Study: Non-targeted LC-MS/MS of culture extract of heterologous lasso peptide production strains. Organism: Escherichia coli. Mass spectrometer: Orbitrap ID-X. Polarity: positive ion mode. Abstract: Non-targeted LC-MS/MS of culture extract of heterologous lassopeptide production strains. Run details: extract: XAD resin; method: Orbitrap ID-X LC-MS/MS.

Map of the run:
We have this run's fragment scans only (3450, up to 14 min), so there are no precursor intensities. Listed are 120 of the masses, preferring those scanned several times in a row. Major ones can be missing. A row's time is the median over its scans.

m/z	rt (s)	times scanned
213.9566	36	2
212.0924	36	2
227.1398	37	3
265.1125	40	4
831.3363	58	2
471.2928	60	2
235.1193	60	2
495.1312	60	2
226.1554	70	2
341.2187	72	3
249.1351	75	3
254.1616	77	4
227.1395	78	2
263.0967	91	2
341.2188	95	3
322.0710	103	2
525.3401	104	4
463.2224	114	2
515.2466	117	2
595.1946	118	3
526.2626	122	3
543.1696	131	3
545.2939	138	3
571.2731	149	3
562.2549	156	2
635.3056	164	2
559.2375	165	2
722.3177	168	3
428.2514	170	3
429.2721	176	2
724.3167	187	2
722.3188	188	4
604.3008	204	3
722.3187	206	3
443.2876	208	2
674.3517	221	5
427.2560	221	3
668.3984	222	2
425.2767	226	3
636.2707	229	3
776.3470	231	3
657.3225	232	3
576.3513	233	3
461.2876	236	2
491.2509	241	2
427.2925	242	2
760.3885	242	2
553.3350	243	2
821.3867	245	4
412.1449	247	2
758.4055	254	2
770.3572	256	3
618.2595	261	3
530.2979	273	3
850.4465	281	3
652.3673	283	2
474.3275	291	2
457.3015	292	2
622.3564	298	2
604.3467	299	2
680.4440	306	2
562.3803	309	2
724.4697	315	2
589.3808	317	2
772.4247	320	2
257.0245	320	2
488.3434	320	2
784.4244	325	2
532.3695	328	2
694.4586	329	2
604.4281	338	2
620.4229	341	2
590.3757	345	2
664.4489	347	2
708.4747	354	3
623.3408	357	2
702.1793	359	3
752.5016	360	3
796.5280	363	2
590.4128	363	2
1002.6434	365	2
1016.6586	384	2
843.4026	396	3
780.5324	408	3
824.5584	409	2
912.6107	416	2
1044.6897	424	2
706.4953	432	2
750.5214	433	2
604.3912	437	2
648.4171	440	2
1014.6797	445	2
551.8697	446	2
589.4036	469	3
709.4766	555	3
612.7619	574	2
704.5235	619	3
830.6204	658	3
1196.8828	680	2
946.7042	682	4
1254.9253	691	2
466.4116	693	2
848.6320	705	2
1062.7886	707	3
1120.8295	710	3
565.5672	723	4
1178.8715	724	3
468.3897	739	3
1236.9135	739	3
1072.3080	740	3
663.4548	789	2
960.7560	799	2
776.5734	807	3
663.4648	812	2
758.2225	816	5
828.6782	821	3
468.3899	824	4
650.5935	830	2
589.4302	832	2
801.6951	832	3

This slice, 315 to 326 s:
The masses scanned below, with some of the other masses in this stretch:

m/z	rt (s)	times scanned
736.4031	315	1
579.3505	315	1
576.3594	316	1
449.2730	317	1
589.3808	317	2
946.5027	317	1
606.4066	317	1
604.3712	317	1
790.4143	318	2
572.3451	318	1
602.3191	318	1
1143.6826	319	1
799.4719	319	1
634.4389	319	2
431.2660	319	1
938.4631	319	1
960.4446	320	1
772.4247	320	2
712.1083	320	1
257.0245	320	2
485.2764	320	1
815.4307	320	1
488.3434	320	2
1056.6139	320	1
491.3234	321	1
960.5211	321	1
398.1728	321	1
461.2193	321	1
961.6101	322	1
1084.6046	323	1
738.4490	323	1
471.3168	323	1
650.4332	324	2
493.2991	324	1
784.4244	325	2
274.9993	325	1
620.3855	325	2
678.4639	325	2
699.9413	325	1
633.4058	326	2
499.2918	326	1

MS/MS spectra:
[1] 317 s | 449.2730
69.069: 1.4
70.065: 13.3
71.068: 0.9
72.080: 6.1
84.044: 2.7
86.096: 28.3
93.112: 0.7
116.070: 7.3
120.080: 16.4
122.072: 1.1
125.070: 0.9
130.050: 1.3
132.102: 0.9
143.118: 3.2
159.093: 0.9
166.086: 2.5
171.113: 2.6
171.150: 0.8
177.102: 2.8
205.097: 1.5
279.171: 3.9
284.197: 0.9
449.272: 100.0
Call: Low-mass fragments fit 171.113 C8H15N2O2+, 120.080 C8H10N+, 116.070 C5H10NO2+, 86.096 C5H12N+, 84.044 C4H6NO+, 72.080 C4H10N+, 70.065 C4H8N+. Candidate ion formulas, none certain: C18H37N6O7+ 0.17. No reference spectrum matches.

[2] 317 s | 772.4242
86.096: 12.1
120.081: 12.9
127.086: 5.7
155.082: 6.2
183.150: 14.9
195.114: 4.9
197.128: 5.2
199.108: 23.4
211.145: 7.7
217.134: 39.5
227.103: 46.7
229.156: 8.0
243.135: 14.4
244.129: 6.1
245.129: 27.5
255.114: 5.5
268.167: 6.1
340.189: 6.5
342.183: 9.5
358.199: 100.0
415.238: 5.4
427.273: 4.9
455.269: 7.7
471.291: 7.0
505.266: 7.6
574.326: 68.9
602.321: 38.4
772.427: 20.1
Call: Ion C38H58N7O10+, likely [M+H]+ of C38H57N7O10; structure open. Class: Carboxylic acids and derivatives.
Peaks:
- 86.096 C5H12N+
- 120.081 C8H10N+
- 127.086 C6H11N2O+
- 155.082 C7H11N2O2+
- 183.150 C10H19N2O+
- 197.128 C10H17N2O2+
- 199.108 C9H15N2O3+
- 211.145 C11H19N2O2+
- 217.134 C13H17N2O+
- 244.129 C10H18N3O4+
- 245.129 C14H17N2O2+
- 268.167 C13H22N3O3+
- 340.189 C17H22N7O+
- 415.238 C27H31N2O2+
- 455.269 C30H35N2O2+
- 505.266 C25H37N4O7+
- 772.427 precursor

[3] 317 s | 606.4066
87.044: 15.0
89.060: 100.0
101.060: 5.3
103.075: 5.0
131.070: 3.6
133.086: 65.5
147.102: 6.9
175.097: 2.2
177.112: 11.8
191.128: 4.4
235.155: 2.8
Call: Ion C27H60NO13+, likely [M+NH4]+ of C27H56O13; structure open. Class: Organooxygen compounds.
Peaks:
- 87.044 C4H7O2+
- 89.060 C4H9O2+
- 101.060 C5H9O2+
- 103.075 C5H11O2+
- 147.102 C7H15O3+
- 177.112 C8H17O4+
- 191.128 C9H19O4+

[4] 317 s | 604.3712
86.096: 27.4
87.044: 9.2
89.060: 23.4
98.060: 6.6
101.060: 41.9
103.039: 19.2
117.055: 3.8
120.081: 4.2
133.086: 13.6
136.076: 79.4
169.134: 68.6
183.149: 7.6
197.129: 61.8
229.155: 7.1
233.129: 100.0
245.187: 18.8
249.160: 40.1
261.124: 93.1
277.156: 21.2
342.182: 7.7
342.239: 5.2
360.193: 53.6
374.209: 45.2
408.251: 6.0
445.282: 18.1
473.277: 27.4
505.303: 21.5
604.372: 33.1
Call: Tentatively CCCC(N)C(=O)N1CCCC1C(=O)NC(Cc1ccc(O)cc1)C(=O)NC(C(=O)NC(CC(C)C)C(=O)O)C(C)CC or a related isomer (C31H49N5O7, [M+H]+).
Peaks:
- 86.096 C5H12N+
- 87.044 C4H7O2+
- 98.060 C5H8NO+
- 101.060 C5H9O2+
- 103.039 C4H7O3+
- 120.081 C8H10N+
- 136.076 C8H10NO+
- 169.134 C9H17N2O+
- 183.149 C10H19N2O+
- 197.129 C10H17N2O2+
- 229.155 C11H21N2O3+
- 233.129 C13H17N2O2+
- 245.187 C12H25N2O3+
- 249.160 C14H21N2O2+
- 261.124 C14H17N2O3+
- 277.156 C15H21N2O3+
- 342.182 C19H24N3O3+
- 342.239 C17H32N3O4+
- 360.193 C19H26N3O4+
- 445.282 C24H37N4O4+
- 473.277 C25H37N4O5+
- 505.303 C26H41N4O6+ loss of C5H9NO
- 604.372 precursor

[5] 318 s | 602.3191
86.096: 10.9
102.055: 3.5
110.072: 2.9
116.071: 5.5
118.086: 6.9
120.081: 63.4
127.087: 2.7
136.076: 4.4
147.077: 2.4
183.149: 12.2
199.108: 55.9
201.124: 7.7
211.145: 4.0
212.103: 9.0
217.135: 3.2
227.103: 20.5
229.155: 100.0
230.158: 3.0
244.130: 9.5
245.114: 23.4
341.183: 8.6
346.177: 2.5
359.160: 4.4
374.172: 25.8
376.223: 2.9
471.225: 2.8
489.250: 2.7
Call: Ion C30H44N5O8+, likely [M+H]+ of C30H43N5O8; structure open.
Peaks:
- 86.096 C5H12N+
- 116.071 C5H10NO2+
- 118.086 C5H12NO2+
- 120.081 C8H10N+
- 136.076 C8H10NO+
- 183.149 C10H19N2O+
- 199.108 C9H15N2O3+
- 201.124 C9H17N2O3+
- 212.103 C9H14N3O3+
- 227.103 C10H15N2O4+
- 229.155 C11H21N2O3+
- 244.130 C10H18N3O4+
- 245.114 C10H17N2O5+
- 341.183 C15H25N4O5+
- 359.160 C19H23N2O5+
- 374.172 C19H24N3O5+
Candidates for C30H43N5O8 [M+H]+, with the chance of each:
- CCC(C)C(NC(=O)C1CCCN1C(=O)C(Cc1ccccc1)NC(=O)C1CCCN1C(=O)C(N)CCC(=O)O)C(=O)O (in silico) 0.09
- CC(C)CC(NC(=O)C1CCCN1C(=O)C(Cc1ccccc1)NC(=O)C1CCCN1C(=O)C(N)CCC(=O)O)C(=O)O (in silico) 0.04
- none of these 0.87

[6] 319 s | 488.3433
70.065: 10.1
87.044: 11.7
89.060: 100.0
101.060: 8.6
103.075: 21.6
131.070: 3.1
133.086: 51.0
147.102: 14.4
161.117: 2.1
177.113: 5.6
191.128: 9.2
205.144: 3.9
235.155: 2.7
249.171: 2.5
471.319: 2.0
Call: Ion C22H50NO10+, likely [M+NH4]+ of C22H46O10; structure open.
Peaks:
- 87.044 C4H7O2+
- 89.060 C4H9O2+
- 101.060 C5H9O2+
- 103.075 C5H11O2+
- 147.102 C7H15O3+
- 177.113 C8H17O4+
- 191.128 C9H19O4+
Candidates for C22H46O10 [M+NH4]+, with the chance of each:
- CCCOCCOCCOCCOCCOCCOCCOCCOCCOCCOC 0.28
- COCCOCCOCCOCCOCCOCCOCCOCCOCCOC(C)C 0.11
- none of these 0.61

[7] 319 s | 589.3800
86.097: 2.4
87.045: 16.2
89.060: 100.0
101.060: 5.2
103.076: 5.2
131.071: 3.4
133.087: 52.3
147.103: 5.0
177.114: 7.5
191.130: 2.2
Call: Appears at about the same time as scan 3, and together they fit one molecule, C27H56O13, as [M+NH4]+ there and [M+H]+ here. So this ion is probably C27H57O13+.
Peaks:
- 87.045 C4H7O2+
- 89.060 C4H9O2+
- 101.060 C5H9O2+
- 103.076 C5H11O2+

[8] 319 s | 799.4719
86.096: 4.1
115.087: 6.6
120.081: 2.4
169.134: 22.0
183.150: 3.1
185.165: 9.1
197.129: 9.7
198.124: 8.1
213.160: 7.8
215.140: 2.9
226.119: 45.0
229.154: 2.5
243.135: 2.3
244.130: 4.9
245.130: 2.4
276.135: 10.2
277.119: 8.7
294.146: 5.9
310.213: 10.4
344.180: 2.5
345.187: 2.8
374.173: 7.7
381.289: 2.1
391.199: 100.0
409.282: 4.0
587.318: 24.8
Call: Ion C40H63N8O9+, likely [M+H]+ of C40H62N8O9; structure open.
Peaks:
- 86.096 C5H12N+
- 115.087 C5H11N2O+
- 169.134 C9H17N2O+
- 185.165 C10H21N2O+
- 197.129 C10H17N2O2+
- 198.124 C9H16N3O2+
- 213.160 C11H21N2O2+
- 226.119 C10H16N3O3+
- 276.135 C14H18N3O3+
- 310.213 C16H28N3O3+
- 587.318 C29H43N6O7+

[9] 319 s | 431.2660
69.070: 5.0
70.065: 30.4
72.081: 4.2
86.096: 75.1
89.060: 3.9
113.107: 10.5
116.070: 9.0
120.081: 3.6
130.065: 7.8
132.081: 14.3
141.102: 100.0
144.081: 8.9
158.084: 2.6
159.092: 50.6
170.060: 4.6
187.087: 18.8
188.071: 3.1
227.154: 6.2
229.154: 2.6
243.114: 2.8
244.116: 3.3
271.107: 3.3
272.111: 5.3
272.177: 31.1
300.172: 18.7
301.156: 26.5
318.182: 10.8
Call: Ion C23H35N4O4+, likely [M+H]+ of C23H34N4O4; structure open.
Peaks:
- 69.070 C5H9+
- 70.065 C4H8N+
- 72.081 C4H10N+
- 86.096 C5H12N+
- 113.107 C6H13N2+
- 116.070 C5H10NO2+
- 130.065 C9H8N+
- 132.081 C9H10N+
- 141.102 C7H13N2O+
- 144.081 C10H10N+
- 159.092 C10H11N2+
- 170.060 C11H8NO+
- 187.087 C11H11N2O+
- 227.154 C15H19N2+
- 272.177 C16H22N3O+
- 300.172 C19H24O3+•
- 301.156 C17H21N2O3+
Candidates for C23H34N4O4 [M+H]+, with the chance of each:
- CCC(C)C(N)C(=O)NC(Cc1c[nH]c2ccccc12)C(=O)NC(C(=O)O)C(C)CC 0.06
- CCC(C)C(NC(=O)C(Cc1c[nH]c2ccccc12)NC(=O)C(N)CC(C)C)C(=O)O 0.04
- none of these 0.90

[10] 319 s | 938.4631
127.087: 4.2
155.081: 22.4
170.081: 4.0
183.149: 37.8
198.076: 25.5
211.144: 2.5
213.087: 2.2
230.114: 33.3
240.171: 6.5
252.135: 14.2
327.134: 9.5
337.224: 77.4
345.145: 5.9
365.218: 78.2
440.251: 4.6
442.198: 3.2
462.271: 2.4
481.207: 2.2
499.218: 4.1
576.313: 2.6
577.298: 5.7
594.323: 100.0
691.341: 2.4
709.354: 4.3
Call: Ion C45H64N9O13+, likely [M+H]+ of C45H63N9O13; structure open.
Peaks:
- 127.087 C6H11N2O+
- 155.081 C7H11N2O2+
- 183.149 C10H19N2O+
- 198.076 C9H12NO4+
- 230.114 C9H16N3O4+
- 240.171 C12H22N3O2+
- 252.135 C12H18N3O3+

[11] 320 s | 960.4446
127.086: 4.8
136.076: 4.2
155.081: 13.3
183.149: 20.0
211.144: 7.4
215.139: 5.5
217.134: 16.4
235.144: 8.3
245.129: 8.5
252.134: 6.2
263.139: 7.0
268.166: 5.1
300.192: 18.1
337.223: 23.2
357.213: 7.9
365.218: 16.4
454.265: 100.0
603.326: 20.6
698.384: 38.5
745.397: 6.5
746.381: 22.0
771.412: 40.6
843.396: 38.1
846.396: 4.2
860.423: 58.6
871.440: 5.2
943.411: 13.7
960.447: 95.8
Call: Elutes with scan 10, and the two masses fit one molecule, C45H63N9O13, as [M+H]+ there and [M+Na]+ here. The ion is then C45H63N9NaO13+.
Peaks:
- 127.086 C6H11N2O+
- 136.076 C8H10NO+
- 155.081 C7H11N2O2+
- 183.149 C10H19N2O+
- 211.144 C11H19N2O2+
- 215.139 C10H19N2O3+
- 217.134 C13H17N2O+
- 235.144 C13H19N2O2+
- 245.129 C14H17N2O2+
- 252.134 C12H18N3O3+
- 263.139 C14H19N2O3+
- 268.166 C13H22N3O3+
- 843.396 C44H55N6O11+
- 860.423 C44H58N7O11+
- 960.447 precursor

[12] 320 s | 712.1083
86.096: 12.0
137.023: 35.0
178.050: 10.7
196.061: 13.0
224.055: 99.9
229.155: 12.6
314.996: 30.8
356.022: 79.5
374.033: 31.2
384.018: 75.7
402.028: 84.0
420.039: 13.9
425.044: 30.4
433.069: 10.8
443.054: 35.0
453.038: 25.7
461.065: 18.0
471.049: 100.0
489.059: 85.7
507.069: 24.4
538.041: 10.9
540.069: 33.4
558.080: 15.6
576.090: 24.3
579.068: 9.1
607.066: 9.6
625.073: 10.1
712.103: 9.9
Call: Low-mass fragments fit 86.096 C5H12N+. Formula: undetermined. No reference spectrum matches.

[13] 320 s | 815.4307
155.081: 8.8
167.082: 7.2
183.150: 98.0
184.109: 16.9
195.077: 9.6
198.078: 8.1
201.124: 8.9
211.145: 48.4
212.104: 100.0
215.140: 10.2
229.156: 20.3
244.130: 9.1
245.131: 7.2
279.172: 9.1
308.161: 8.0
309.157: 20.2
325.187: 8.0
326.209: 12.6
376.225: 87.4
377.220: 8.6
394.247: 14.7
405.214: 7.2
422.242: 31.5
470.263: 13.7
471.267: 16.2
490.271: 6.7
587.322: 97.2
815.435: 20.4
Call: Low-mass fragments fit 167.082 C8H11N2O2+. Formula: undetermined. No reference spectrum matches.

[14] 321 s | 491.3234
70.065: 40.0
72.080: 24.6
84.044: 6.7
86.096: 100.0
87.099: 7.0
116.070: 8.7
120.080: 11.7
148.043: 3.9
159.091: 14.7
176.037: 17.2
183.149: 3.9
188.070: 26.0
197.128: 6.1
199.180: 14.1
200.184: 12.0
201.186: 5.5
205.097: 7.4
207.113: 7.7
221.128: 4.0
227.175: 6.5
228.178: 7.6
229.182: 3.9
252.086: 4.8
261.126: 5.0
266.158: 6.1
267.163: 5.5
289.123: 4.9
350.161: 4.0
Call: Ion C26H43N4O5+, likely [M+H]+ of C26H42N4O5; structure open.
Peaks:
- 70.065 C4H8N+
- 72.080 C4H10N+
- 84.044 C4H6NO+
- 86.096 C5H12N+
- 116.070 C5H10NO2+
- 120.080 C8H10N+
- 159.091 C10H11N2+
- 188.070 C11H10NO2+
- 197.128 C10H17N2O2+
- 199.180 C11H23N2O+
- 205.097 C11H13N2O2+
- 207.113 C11H15N2O2+
- 227.175 C12H23N2O2+
- 252.086 C12H14NO5+
Candidates for C26H42N4O5 [M+H]+, with the chance of each:
- CC(C)CC(N)C(=O)NC(CC(C)C)C(=O)NC(C(=O)NC(Cc1ccccc1)C(=O)O)C(C)C 0.11
- none of these 0.89

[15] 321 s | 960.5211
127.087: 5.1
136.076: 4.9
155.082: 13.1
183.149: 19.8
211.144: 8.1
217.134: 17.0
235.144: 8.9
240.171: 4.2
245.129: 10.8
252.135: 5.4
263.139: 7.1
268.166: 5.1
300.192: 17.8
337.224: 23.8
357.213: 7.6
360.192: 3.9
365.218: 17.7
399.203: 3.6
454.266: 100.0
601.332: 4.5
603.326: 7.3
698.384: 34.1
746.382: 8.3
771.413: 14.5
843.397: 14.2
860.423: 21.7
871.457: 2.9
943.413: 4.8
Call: Ion C49H70N9O11+, likely [M+H]+ of C49H69N9O11; structure open. Class: Carboxylic acids and derivatives.
Peaks:
- 127.087 C6H11N2O+
- 136.076 C8H10NO+
- 155.082 C7H11N2O2+
- 183.149 C10H19N2O+
- 211.144 C11H19N2O2+
- 217.134 C13H17N2O+
- 235.144 C13H19N2O2+
- 240.171 C12H22N3O2+
- 245.129 C14H17N2O2+
- 252.135 C12H18N3O3+
- 263.139 C14H19N2O3+
- 268.166 C13H22N3O3+

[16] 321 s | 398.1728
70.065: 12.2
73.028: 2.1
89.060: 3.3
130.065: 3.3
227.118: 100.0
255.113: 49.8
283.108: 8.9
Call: Ion C21H24N3O5+, likely [M+H]+ of C21H23N3O5; structure open. Class: Carboxylic acids and derivatives.
Peaks:
- 70.065 C4H8N+
- 227.118 C14H15N2O+
- 255.113 C15H15N2O2+
- 283.108 C16H15N2O3+

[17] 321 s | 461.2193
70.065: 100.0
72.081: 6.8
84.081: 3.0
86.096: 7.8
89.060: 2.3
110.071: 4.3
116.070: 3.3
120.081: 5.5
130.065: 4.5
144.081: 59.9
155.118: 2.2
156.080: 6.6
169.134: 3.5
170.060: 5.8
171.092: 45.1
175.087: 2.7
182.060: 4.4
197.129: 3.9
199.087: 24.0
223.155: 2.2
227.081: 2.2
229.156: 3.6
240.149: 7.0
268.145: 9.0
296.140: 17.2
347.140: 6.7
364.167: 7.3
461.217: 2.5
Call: Candidate ion formulas, none certain: C26H29N4O4+ 0.56. If right, neutral C26H28N4O4, [M+H]+. Under C26H29N4O4+: fragments: 347.140 C21H19N2O3+, 296.140 C17H18N3O2+, 268.145 C16H18N3O+, 240.149 C15H18N3+, 199.087 C12H11N2O+, 182.060 C12H8NO+, 171.092 C11H11N2+, 170.060 C11H8NO+, 156.080 C11H10N+, 144.081 C10H10N+, 130.065 C9H8N+, 120.081 C8H10N+, 110.071 C5H8N3+, 86.096 C5H12N+, 72.081 C4H10N+, 70.065 C4H8N+. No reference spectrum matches.

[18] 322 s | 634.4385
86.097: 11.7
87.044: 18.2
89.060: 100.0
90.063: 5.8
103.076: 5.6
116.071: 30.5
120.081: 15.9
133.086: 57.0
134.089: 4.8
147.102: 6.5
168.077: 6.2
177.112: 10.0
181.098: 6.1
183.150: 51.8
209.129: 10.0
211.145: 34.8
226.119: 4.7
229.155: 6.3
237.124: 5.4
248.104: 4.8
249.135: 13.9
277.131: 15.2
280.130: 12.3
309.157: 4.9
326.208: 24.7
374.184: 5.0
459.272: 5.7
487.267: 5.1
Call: Best ion formula, uncertain: C29H64NO13+.
Peaks:
- 86.097 C5H12N+
- 87.044 C4H7O2+
- 89.060 C4H9O2+
- 103.076 C5H11O2+
- 116.071 C5H10NO2+
- 120.081 C8H10N+
- 147.102 C7H15O3+
- 177.112 C8H17O4+
- 249.135 C14H19NO3+•
- 277.131 C15H19NO4+•
- 280.130 C15H20O5+•
- 326.208 C18H30O5+•

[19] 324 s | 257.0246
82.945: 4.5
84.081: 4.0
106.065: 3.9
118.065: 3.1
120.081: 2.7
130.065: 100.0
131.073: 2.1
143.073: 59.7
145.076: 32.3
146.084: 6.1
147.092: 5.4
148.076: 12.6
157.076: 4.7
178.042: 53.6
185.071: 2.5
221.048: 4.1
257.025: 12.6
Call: Best ion formula, uncertain: C11H11Cl2N2O+.
Peaks:
- 82.945 CHCl2+
- 84.081 C5H10N+
- 130.065 C9H8N+
- 143.073 C10H9N+•
- 145.076 C9H9N2+
- 147.092 C9H11N2+
- 148.076 C9H10NO+
- 157.076 C10H9N2+ loss of CH2Cl2O
- 178.042 C10H9ClN+ loss of CH2ClNO
- 221.048 C11H10ClN2O+ loss of HCl
- 257.025 precursor

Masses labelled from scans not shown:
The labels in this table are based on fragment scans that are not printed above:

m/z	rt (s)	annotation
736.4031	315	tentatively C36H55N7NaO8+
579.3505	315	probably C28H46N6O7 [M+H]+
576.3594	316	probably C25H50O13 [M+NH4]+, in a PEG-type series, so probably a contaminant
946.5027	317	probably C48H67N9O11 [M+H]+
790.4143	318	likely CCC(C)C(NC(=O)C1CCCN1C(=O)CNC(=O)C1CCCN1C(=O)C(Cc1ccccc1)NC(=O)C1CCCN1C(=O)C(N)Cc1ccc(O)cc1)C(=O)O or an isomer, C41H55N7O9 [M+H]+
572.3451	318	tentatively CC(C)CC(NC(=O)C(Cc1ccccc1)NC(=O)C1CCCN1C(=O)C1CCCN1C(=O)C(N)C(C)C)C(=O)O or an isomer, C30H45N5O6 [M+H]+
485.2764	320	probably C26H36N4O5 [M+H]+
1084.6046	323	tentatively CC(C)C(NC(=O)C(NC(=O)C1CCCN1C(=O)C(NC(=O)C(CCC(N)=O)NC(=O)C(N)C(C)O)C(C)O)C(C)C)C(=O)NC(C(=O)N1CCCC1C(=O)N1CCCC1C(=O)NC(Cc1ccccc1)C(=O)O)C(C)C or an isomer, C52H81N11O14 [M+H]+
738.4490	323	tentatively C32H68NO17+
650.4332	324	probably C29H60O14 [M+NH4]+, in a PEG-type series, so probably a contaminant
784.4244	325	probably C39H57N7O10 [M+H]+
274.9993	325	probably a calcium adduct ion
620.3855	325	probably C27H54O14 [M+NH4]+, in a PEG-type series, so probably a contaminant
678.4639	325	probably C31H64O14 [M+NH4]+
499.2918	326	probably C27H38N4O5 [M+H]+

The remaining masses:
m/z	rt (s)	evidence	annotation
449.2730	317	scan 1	unknown
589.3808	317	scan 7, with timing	probably [M+H]+ of the molecule that gives 606.4066 (C27H56O13), in a PEG-type series, so probably a contaminant
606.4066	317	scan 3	probably C27H56O13 [M+NH4]+, in a PEG-type series, so probably a contaminant
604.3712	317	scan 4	tentatively CCCC(N)C(=O)N1CCCC1C(=O)NC(Cc1ccc(O)cc1)C(=O)NC(C(=O)NC(CC(C)C)C(=O)O)C(C)CC or an isomer, C31H49N5O7 [M+H]+
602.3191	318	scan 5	probably C30H43N5O8 [M+H]+
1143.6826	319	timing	probably [2M+H]+ of the molecule that gives 572.3451 (C30H45N5O6)
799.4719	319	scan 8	probably C40H62N8O9 [M+H]+
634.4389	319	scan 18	tentatively C29H64NO13+
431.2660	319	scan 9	probably C23H34N4O4 [M+H]+
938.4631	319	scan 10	probably C45H63N9O13 [M+H]+
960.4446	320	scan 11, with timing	probably [M+Na]+ of the molecule that gives 938.4631 (C45H63N9O13)
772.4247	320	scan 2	probably C38H57N7O10 [M+H]+
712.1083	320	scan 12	unknown
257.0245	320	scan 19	tentatively C11H11Cl2N2O+
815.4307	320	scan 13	unknown
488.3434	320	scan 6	probably C22H46O10 [M+NH4]+, in a PEG-type series, so probably a contaminant
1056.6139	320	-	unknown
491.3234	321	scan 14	probably C26H42N4O5 [M+H]+
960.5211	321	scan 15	probably C49H69N9O11 [M+H]+
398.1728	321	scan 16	probably C21H23N3O5 [M+H]+
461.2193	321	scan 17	unknown
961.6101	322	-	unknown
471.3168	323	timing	probably [M+H]+ of the molecule that gives 488.3434 (C22H46O10), in a PEG-type series, so probably a contaminant
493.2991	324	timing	probably [M+Na]+ of the molecule that gives 488.3434 (C22H46O10), in a PEG-type series, so probably a contaminant
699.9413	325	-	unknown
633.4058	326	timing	probably [M+H]+ of the molecule that gives 650.4332 (C29H60O14), in a PEG-type series, so probably a contaminant

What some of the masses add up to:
- At 317 s, 2 masses probably come from one molecule, C27H56O13, in a PEG-type series, so probably a contaminant: 606.4066 [M+NH4]+ and 589.3808 [M+H]+.
- At 318 s, 2 masses probably come from one molecule, tentatively CC(C)CC(NC(=O)C(Cc1ccccc1)NC(=O)C1CCCN1C(=O)C1CCCN1C(=O)C(N)C(C)C)C(=O)O or an isomer (C30H45N5O6): 572.3451 [M+H]+ and 1143.6826 [2M+H]+.
- At 319 s, 2 masses probably come from one molecule, C45H63N9O13: 938.4631 [M+H]+ and 960.4446 [M+Na]+.
- At 320 s, 3 masses probably come from one molecule, C22H46O10, in a PEG-type series, so probably a contaminant: 488.3434 [M+NH4]+, 471.3168 [M+H]+ and 493.2991 [M+Na]+.
- At 324 s, 2 masses probably come from one molecule, C29H60O14, in a PEG-type series, so probably a contaminant: 650.4332 [M+NH4]+ and 633.4058 [M+H]+.